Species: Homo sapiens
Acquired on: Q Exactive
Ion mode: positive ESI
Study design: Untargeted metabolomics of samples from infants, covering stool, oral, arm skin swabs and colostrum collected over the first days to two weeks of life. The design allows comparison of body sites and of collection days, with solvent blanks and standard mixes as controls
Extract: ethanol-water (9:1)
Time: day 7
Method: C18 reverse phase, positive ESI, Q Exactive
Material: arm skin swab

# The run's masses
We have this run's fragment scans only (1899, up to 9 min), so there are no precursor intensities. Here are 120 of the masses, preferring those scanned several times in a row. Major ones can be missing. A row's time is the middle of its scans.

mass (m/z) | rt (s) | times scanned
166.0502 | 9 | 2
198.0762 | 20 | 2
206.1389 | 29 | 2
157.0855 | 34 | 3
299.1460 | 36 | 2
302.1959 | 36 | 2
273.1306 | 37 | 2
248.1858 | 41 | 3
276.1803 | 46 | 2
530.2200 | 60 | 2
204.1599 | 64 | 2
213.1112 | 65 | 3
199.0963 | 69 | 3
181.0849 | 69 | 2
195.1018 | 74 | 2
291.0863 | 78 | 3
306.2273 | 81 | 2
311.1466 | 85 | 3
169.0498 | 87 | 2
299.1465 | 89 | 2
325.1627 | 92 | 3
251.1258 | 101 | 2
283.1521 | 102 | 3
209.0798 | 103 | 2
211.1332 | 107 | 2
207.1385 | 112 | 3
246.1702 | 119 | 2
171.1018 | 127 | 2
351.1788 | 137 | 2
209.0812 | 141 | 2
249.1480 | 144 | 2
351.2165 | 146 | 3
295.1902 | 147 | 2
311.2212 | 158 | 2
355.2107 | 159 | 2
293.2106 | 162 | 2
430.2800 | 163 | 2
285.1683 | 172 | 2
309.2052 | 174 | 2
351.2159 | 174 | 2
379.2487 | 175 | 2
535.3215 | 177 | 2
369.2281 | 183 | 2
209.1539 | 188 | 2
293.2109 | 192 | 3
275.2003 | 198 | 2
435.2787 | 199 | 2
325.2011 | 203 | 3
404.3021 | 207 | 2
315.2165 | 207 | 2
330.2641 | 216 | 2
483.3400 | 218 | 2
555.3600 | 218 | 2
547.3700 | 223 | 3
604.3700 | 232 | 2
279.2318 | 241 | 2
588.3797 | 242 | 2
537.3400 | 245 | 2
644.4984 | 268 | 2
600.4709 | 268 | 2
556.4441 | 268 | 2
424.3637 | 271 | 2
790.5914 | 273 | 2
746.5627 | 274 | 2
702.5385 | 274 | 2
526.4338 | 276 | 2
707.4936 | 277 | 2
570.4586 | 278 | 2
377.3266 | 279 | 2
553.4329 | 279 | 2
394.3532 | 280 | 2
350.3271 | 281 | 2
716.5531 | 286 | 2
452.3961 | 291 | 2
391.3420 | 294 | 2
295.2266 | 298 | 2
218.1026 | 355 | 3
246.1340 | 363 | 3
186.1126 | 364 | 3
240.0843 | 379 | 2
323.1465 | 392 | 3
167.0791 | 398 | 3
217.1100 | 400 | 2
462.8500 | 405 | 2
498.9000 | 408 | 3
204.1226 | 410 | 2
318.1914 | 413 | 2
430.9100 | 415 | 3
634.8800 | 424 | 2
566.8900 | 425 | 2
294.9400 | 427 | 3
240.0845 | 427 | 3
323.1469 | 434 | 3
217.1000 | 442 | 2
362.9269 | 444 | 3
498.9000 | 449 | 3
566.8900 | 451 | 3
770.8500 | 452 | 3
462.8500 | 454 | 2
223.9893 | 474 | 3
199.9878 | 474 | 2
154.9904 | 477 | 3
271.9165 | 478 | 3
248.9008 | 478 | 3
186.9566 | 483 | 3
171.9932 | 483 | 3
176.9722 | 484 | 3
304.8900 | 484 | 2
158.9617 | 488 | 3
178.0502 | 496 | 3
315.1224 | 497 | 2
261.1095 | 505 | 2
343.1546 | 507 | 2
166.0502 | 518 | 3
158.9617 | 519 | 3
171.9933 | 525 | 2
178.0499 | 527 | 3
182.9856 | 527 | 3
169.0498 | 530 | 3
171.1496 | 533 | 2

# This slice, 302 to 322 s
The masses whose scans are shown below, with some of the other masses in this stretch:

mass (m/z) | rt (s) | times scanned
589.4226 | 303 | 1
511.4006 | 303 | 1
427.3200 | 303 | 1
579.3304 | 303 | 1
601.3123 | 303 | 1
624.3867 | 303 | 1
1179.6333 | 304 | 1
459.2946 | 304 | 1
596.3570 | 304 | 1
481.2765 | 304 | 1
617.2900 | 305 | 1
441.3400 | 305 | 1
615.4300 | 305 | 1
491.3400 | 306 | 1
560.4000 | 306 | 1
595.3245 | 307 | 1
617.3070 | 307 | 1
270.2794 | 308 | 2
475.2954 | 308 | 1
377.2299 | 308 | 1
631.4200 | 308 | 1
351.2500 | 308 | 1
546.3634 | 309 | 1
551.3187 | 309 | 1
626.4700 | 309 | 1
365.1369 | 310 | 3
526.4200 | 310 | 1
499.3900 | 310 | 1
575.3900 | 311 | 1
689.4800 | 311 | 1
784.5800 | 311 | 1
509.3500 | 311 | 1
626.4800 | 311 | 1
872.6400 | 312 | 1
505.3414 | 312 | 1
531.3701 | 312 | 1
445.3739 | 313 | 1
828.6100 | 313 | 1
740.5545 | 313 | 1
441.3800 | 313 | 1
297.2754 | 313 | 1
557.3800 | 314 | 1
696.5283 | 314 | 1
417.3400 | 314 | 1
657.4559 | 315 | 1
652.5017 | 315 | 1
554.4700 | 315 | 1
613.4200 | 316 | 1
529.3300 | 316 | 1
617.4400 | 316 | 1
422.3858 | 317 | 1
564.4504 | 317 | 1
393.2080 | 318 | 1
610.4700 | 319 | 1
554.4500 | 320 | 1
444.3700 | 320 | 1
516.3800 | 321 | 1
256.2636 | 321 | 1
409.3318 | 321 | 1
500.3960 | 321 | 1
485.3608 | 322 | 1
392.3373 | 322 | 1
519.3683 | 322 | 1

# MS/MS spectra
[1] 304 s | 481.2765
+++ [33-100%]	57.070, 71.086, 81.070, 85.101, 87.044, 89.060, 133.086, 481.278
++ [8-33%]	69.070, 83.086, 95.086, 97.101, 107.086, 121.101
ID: Likely formula C24H42O8 ([M+Na]+, ion C24H42NaO8+). This ion alone may not settle the call.
Assigned peaks: 57.070 C4H9+; 69.070 C5H9+; 71.086 C5H11+; 81.070 C6H9+; 83.086 C6H11+; 85.101 C6H13+; 87.044 C4H7O2+; 89.060 C4H9O2+; 95.086 C7H11+; 97.101 C7H13+; 107.086 C8H11+; 481.278 precursor

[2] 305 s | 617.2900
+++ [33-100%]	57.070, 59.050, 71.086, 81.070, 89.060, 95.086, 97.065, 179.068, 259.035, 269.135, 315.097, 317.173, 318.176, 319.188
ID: Tentative composition C28H51KO10P+. This ion alone may not settle the call.
Assigned peaks: 57.070 C4H9+; 59.050 C3H7O+; 71.086 C5H11+; 81.070 C6H9+; 89.060 C4H9O2+; 95.086 C7H11+; 97.065 C6H9O+; 269.135 C21H17+; 319.188 C19H27O4+

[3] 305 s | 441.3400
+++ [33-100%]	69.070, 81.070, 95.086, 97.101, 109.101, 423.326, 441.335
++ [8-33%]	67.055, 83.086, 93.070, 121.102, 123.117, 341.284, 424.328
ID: Tentative composition C29H45O3+. This scan alone may not settle the call.
Assigned peaks: 67.055 C5H7+; 69.070 C5H9+; 81.070 C6H9+; 83.086 C6H11+; 93.070 C7H9+; 95.086 C7H11+; 97.101 C7H13+; 109.101 C8H13+; 123.117 C9H15+; 341.284 C24H37O+; 423.326 C29H43O2+ loss of H2O; 441.335 precursor

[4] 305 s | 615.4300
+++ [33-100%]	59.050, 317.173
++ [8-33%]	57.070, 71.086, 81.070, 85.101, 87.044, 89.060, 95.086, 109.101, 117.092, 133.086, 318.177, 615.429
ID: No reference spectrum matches. No confident formula. Fragments with one fitting formula: 95.086 C7H11+, 89.060 C4H9O2+, 87.044 C4H7O2+, 85.101 C6H13+, 81.070 C6H9+, 71.086 C5H11+, 59.050 C3H7O+, 57.070 C4H9+.

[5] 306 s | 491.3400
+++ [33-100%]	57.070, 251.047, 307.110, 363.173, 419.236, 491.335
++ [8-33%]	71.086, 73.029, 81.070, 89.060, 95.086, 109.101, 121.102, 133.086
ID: Tentative composition C29H47O6+. This scan alone may not settle the call.
Candidates for C29H46O6 [M+H]+, with the chance of each: CCCCCCC(O)CC=CCCCCCCCC(=O)OCCOCCOC(=O)c1ccccc1 (in silico), p=11%; something else, p=89%
Assigned peaks: 57.070 C4H9+; 71.086 C5H11+; 73.029 C3H5O2+; 81.070 C6H9+; 95.086 C7H11+; 109.101 C8H13+; 491.335 precursor

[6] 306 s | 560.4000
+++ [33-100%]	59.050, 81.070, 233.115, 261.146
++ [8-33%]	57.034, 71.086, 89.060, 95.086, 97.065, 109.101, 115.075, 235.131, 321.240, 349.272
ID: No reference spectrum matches. No confident formula. Fragments with one fitting formula: 109.101 C8H13+, 95.086 C7H11+, 89.060 C4H9O2+, 81.070 C6H9+, 71.086 C5H11+, 59.050 C3H7O+, 57.034 C3H5O+.

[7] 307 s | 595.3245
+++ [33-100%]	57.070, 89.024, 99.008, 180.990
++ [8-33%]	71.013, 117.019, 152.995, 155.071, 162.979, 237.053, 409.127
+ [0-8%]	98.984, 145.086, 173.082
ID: Tentative composition C28H52O11P+.
Assigned peaks: 57.070 C4H9+; 71.013 C3H3O2+; 89.024 C3H5O3+; 98.984 H4O4P+; 99.008 C4H3O3+; 117.019 C4H5O4+; 145.086 C7H13O3+; 152.995 C3H6O5P+; 155.071 C8H11O3+; 162.979 C4H4O5P+; 173.082 C8H13O4+; 180.990 C4H6O6P+; 409.127 C16H26O10P+

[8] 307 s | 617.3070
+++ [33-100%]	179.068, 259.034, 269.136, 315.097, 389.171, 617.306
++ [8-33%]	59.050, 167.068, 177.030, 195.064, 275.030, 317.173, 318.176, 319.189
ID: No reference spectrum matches. No confident formula. Fragments with one fitting formula: 59.050 C3H7O+.

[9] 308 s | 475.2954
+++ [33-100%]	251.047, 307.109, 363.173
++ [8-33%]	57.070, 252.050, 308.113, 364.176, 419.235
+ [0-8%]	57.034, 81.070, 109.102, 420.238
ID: Tentatively bis(2,4-ditert-butylphenyl) hydrogen phosphate, CC(C)(C)c1ccc(OP(=O)(O)Oc2ccc(C(C)(C)C)cc2C(C)(C)C)c(C(C)(C)C)c1 (C28H43O4P, [M+H]+).
Candidates for C28H43O4P [M+H]+, with the chance of each: bis(2,4-ditert-butylphenyl) hydrogen phosphate, CC(C)(C)c1ccc(OP(=O)(O)Oc2ccc(C(C)(C)C)cc2C(C)(C)C)c(C(C)(C)C)c1, p=56%; something else, p=44%
Assigned peaks: 57.070 C4H9+; 251.047 C12H12O4P+; 307.109 C16H20O4P+; 363.173 C20H28O4P+; 419.235 C24H36O4P+ loss of C4H8

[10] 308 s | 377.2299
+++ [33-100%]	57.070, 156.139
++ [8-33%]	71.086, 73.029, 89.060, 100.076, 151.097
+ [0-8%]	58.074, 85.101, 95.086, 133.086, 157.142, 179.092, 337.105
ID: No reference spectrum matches. No confident formula. Fragments with one fitting formula: 89.060 C4H9O2+, 85.101 C6H13+, 73.029 C3H5O2+, 71.086 C5H11+, 57.070 C4H9+.

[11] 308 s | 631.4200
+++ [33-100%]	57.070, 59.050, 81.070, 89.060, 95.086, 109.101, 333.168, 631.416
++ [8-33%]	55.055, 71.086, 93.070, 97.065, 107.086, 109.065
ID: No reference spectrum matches. Formula candidates: C37H59O8+, score 0.15. Fragments with one fitting formula: 109.101 C8H13+, 107.086 C8H11+, 93.070 C7H9+, 89.060 C4H9O2+, 81.070 C6H9+, 71.086 C5H11+, 59.050 C3H7O+, 57.070 C4H9+, 55.055 C4H7+.

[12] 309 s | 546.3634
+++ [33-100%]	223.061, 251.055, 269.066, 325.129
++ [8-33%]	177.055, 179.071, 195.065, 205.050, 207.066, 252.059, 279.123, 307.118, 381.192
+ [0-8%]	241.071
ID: Likely formula C28H48O9 ([M+NH4]+, ion C28H52NO9+).
Assigned peaks: 177.055 C10H9O3+; 179.071 C10H11O3+; 195.065 C10H11O4+; 205.050 C11H9O4+; 207.066 C11H11O4+; 223.061 C11H11O5+; 241.071 C11H13O6+; 251.055 C12H11O6+; 269.066 C12H13O7+; 279.123 C15H19O5+

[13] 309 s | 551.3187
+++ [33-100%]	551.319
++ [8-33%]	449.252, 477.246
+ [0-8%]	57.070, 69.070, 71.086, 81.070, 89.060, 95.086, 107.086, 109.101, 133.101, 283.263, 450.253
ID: Appears at about the same time as scan 12, and the two masses fit one molecule, C28H48O9, as [M+NH4]+ there and [M+Na]+ here. So this ion is probably C28H48NaO9+.
Assigned peaks: 57.070 C4H9+; 69.070 C5H9+; 71.086 C5H11+; 81.070 C6H9+; 89.060 C4H9O2+; 95.086 C7H11+; 107.086 C8H11+; 109.101 C8H13+; 283.263 C18H35O2+; 477.246 C24H38NaO8+ loss of C4H10O; 551.319 precursor

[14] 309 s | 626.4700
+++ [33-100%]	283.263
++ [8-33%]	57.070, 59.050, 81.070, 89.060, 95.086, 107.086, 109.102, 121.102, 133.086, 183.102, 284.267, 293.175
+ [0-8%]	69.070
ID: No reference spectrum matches. No confident formula. Fragments with one fitting formula: 109.102 C8H13+, 95.086 C7H11+, 89.060 C4H9O2+, 81.070 C6H9+, 69.070 C5H9+, 59.050 C3H7O+, 57.070 C4H9+.

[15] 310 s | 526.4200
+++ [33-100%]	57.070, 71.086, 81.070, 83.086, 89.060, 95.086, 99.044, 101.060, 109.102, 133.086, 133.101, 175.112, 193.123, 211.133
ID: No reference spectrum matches. No confident formula. Fragments with one fitting formula: 109.102 C8H13+, 95.086 C7H11+, 89.060 C4H9O2+, 83.086 C6H11+, 81.070 C6H9+, 71.086 C5H11+, 57.070 C4H9+.

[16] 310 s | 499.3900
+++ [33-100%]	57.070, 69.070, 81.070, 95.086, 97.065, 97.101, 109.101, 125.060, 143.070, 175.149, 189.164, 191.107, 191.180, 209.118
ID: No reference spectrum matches. Formula candidates: C31H51N2O3+, score 0.20. Fragments with one fitting formula: 109.101 C8H13+, 97.101 C7H13+, 95.086 C7H11+, 81.070 C6H9+, 69.070 C5H9+, 57.070 C4H9+.

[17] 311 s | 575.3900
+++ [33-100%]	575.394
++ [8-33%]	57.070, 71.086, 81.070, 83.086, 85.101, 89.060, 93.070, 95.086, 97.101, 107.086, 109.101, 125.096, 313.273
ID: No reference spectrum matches. No confident formula. Fragments with one fitting formula: 107.086 C8H11+, 97.101 C7H13+, 89.060 C4H9O2+, 85.101 C6H13+, 83.086 C6H11+, 81.070 C6H9+, 71.086 C5H11+, 57.070 C4H9+.

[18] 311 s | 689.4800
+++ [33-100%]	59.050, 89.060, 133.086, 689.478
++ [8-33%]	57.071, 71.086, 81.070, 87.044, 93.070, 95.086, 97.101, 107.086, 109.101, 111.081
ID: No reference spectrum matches. No confident formula. Fragments with one fitting formula: 97.101 C7H13+, 95.086 C7H11+, 93.070 C7H9+, 89.060 C4H9O2+, 87.044 C4H7O2+, 81.070 C6H9+, 71.086 C5H11+, 59.050 C3H7O+, 57.071 C4H9+.

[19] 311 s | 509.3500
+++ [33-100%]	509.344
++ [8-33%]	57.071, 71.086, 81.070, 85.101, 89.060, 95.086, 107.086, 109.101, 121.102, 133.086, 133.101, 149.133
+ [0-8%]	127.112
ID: Tentative composition C27H50NaO7+.
Assigned peaks: 57.071 C4H9+; 71.086 C5H11+; 81.070 C6H9+; 85.101 C6H13+; 95.086 C7H11+; 107.086 C8H11+; 109.101 C8H13+; 127.112 C8H15O+; 149.133 C11H17+; 509.344 precursor

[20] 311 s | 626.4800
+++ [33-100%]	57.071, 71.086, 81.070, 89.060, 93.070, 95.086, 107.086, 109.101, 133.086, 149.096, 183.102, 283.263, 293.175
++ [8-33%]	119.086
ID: Likely formula C32H64O10 ([M+NH4]+, ion C32H68NO10+). This scan alone may not settle the call.
Candidates for C32H64O10 [M+NH4]+, with the chance of each: CCCCCCCCCCCCCCCC(=O)OCCOCCOCCOCCOCCOCCOCCOCCO, p=42%; something else, p=58%
Assigned peaks: 57.071 C4H9+; 71.086 C5H11+; 81.070 C6H9+; 89.060 C4H9O2+; 93.070 C7H9+; 95.086 C7H11+; 107.086 C8H11+; 109.101 C8H13+; 119.086 C9H11+; 183.102 C10H15O3+; 283.263 C18H35O2+; 293.175 C17H25O4+

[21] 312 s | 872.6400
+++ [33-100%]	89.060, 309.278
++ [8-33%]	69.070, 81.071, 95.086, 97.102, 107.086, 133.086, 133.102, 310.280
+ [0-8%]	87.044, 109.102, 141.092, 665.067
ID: Likely formula C44H86O15 ([M+NH4]+, ion C44H90NO15+).
Candidates for C44H86O15 [M+NH4]+, with the chance of each: CCCCCCCCC=CCCCCCCCC(=O)OCCOCCOCCOCCOCCOCCOCCOCCOCCOCCOCCOCCOCCO (in silico), p=20%; something else, p=80%
Assigned peaks: 69.070 C5H9+; 81.071 C6H9+; 87.044 C4H7O2+; 89.060 C4H9O2+; 95.086 C7H11+; 97.102 C7H13+; 107.086 C8H11+; 109.102 C8H13+; 141.092 C8H13O2+; 309.278 C20H37O2+

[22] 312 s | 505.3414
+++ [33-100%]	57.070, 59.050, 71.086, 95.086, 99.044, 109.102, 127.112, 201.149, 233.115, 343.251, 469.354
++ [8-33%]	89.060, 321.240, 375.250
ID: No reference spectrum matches. No confident formula. Fragments with one fitting formula: 109.102 C8H13+, 89.060 C4H9O2+, 71.086 C5H11+, 59.050 C3H7O+, 57.070 C4H9+.

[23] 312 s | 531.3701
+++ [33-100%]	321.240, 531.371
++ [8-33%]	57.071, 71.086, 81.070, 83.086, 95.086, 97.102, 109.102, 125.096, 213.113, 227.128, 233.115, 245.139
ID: Likely formula C27H56O7 ([M+K]+, ion C27H56KO7+). This ion alone may not settle the call.
Assigned peaks: 57.071 C4H9+; 71.086 C5H11+; 81.070 C6H9+; 83.086 C6H11+; 95.086 C7H11+; 97.102 C7H13+; 109.102 C8H13+; 213.113 C11H17O4+; 227.128 C12H19O4+; 245.139 C12H21O5+; 531.371 precursor

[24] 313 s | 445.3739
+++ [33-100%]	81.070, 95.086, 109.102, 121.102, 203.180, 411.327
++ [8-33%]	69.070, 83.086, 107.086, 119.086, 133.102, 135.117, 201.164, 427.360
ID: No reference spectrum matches. Formula candidates: C26H53O3S+, score 0.19. Fragments with one fitting formula: 135.117 C10H15+, 109.102 C8H13+, 107.086 C8H11+, 83.086 C6H11+, 81.070 C6H9+, 69.070 C5H9+.

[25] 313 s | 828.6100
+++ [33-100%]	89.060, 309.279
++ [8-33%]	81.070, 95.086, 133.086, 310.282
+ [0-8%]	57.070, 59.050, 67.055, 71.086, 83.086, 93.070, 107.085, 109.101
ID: [M+NH4]+ of C42H82O14; a weak lead is CCCCCCCCC=CCCCCCCCC(=O)OCCOCCOCCOCCOCCOCCOCCOCCOCCOCCOCCOCCO or something close to it.
Assigned peaks: 57.070 C4H9+; 59.050 C3H7O+; 67.055 C5H7+; 71.086 C5H11+; 81.070 C6H9+; 83.086 C6H11+; 89.060 C4H9O2+; 93.070 C7H9+; 95.086 C7H11+; 107.085 C8H11+; 309.279 C20H37O2+

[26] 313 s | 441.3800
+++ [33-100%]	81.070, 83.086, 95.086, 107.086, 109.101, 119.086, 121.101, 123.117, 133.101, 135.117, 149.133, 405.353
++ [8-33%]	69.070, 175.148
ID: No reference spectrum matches. Formula candidates: C24H49N4O3+, score 0.79. Top candidate: [M+H]+ of C24H48N4O3. Under C24H49N4O3+: fragments: 175.148 C13H19+, 149.133 C11H17+, 135.117 C10H15+, 123.117 C9H15+, 119.086 C9H11+, 109.101 C8H13+, 107.086 C8H11+, 95.086 C7H11+, 83.086 C6H11+, 81.070 C6H9+, 69.070 C5H9+.

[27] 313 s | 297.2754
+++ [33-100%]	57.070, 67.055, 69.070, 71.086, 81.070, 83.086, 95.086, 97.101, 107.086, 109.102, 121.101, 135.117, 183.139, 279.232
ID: Tentatively the lipid FA 18:1 methyl ester (C19H36O2, [M+H]+).
Assigned peaks: 57.070 C4H9+; 67.055 C5H7+; 69.070 C5H9+; 71.086 C5H11+; 81.070 C6H9+; 83.086 C6H11+; 95.086 C7H11+; 97.101 C7H13+; 107.086 C8H11+; 109.102 C8H13+; 135.117 C10H15+; 183.139 C11H19O2+

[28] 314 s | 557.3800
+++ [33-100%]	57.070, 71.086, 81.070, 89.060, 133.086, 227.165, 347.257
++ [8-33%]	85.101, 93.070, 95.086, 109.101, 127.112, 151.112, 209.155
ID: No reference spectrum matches. Formula candidates: C29H53N2O8+, score 0.09. Fragments with one fitting formula: 95.086 C7H11+, 93.070 C7H9+, 89.060 C4H9O2+, 85.101 C6H13+, 81.070 C6H9+, 71.086 C5H11+, 57.070 C4H9+.

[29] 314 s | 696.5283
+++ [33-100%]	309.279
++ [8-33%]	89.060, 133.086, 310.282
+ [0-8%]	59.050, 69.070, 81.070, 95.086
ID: [M+NH4]+ of C36H70O11; a weak lead is CCCCCCCCC=CCCCCCCCC(=O)OCCOCCOCCOCCOCCOCCOCCOCCOCCO or something close to it.
Assigned peaks: 59.050 C3H7O+; 89.060 C4H9O2+; 309.279 C20H37O2+

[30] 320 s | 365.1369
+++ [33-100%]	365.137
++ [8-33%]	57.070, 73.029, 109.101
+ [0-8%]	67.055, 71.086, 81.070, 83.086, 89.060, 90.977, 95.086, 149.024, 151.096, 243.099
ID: Tentative composition C20H22NaO5+.
Candidates for C20H22O5 [M+Na]+, with the chance of each: Di(propylene glycol) dibenzoate, CC(COCC(C)OC(=O)c1ccccc1)OC(=O)c1ccccc1, p=7%; 3-(3-benzoyloxypropoxy)propyl benzoate, O=C(OCCCOCCCOC(=O)c1ccccc1)c1ccccc1, p=3%; something else, p=90%
Assigned peaks: 57.070 C4H9+; 67.055 C5H7+; 71.086 C5H11+; 73.029 C3H5O2+; 81.070 C6H9+; 83.086 C6H11+; 95.086 C7H11+; 109.101 C8H13+; 149.024 C8H5O3+; 151.096 C6H15O4+; 243.099 C13H16NaO3+; 365.137 precursor

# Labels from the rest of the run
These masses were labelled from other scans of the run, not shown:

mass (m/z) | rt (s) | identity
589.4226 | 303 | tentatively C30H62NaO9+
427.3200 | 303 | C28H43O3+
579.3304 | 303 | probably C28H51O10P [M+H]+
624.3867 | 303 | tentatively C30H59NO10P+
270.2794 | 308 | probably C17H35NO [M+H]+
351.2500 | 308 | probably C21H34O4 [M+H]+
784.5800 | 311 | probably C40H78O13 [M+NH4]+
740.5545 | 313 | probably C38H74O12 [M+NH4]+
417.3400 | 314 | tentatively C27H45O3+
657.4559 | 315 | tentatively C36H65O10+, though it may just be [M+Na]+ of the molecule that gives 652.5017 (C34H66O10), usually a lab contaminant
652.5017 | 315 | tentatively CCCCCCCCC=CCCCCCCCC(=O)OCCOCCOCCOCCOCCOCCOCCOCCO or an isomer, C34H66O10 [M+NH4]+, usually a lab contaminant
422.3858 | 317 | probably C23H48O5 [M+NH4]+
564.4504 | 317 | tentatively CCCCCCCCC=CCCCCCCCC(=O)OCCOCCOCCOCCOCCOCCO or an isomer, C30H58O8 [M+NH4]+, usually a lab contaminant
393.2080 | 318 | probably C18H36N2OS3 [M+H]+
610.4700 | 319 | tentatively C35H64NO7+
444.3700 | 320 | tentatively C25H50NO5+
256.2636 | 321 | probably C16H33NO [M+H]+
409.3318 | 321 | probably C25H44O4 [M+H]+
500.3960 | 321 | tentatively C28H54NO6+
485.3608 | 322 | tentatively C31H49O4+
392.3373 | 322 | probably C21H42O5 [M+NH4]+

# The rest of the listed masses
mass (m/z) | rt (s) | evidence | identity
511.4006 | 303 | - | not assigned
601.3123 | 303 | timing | probably [M+Na]+ of the molecule that gives 579.3304 (C28H51O10P)
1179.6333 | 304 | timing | probably [2M+Na]+ of the molecule that gives 579.3304 (C28H51O10P)
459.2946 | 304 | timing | probably [M+H]+ of the molecule that gives 481.2765 (C24H42O8)
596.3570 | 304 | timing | probably [M+NH4]+ of the molecule that gives 579.3304 (C28H51O10P)
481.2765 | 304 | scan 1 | probably C24H42O8 [M+Na]+
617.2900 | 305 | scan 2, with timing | probably [M+K]+ of the molecule that gives 579.3304 (C28H51O10P)
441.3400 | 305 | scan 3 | tentatively C29H45O3+
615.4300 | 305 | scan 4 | not assigned
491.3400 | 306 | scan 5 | tentatively C29H47O6+
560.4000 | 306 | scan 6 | not assigned
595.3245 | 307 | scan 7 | tentatively C28H52O11P+
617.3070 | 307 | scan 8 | not assigned
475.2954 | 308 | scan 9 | tentatively bis(2,4-ditert-butylphenyl) hydrogen phosphate, C28H43O4P [M+H]+, usually a lab contaminant
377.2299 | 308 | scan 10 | not assigned
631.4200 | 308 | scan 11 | not assigned
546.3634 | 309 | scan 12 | probably C28H48O9 [M+NH4]+
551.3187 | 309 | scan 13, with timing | probably [M+Na]+ of the molecule that gives 546.3634 (C28H48O9)
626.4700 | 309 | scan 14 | not assigned
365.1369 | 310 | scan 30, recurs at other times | tentatively C20H22NaO5+ (perhaps background, or a peak's tail)
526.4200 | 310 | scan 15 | not assigned
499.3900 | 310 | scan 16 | not assigned
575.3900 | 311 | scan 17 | not assigned
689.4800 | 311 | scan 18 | not assigned
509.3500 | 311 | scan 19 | tentatively C27H50NaO7+
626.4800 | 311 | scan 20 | probably C32H64O10 [M+NH4]+
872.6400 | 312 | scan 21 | probably C44H86O15 [M+NH4]+
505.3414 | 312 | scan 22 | not assigned
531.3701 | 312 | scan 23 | probably C27H56O7 [M+K]+
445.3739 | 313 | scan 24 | not assigned
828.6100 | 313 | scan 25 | tentatively CCCCCCCCC=CCCCCCCCC(=O)OCCOCCOCCOCCOCCOCCOCCOCCOCCOCCOCCOCCO or an isomer, C42H82O14 [M+NH4]+, usually a lab contaminant
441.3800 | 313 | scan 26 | not assigned
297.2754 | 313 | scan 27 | tentatively FA 18:1 methyl ester, C19H36O2 [M+H]+
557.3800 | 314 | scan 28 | not assigned
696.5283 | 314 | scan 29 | tentatively CCCCCCCCC=CCCCCCCCC(=O)OCCOCCOCCOCCOCCOCCOCCOCCOCCO or an isomer, C36H70O11 [M+NH4]+, usually a lab contaminant
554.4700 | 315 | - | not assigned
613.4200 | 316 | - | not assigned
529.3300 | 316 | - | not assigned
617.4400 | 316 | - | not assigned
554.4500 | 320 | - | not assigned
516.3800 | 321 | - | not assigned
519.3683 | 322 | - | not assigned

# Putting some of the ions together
- At 303 s, 5 masses probably come from one molecule, C28H51O10P: 579.3304 [M+H]+, 601.3123 [M+Na]+, 596.3570 [M+NH4]+, 617.2900 [M+K]+ and 1179.6333 [2M+Na]+.
- At 304 s, 2 masses probably come from one molecule, C24H42O8: 481.2765 [M+Na]+ and 459.2946 [M+H]+.
- At 309 s, 2 masses probably come from one molecule, C28H48O9: 546.3634 [M+NH4]+ and 551.3187 [M+Na]+.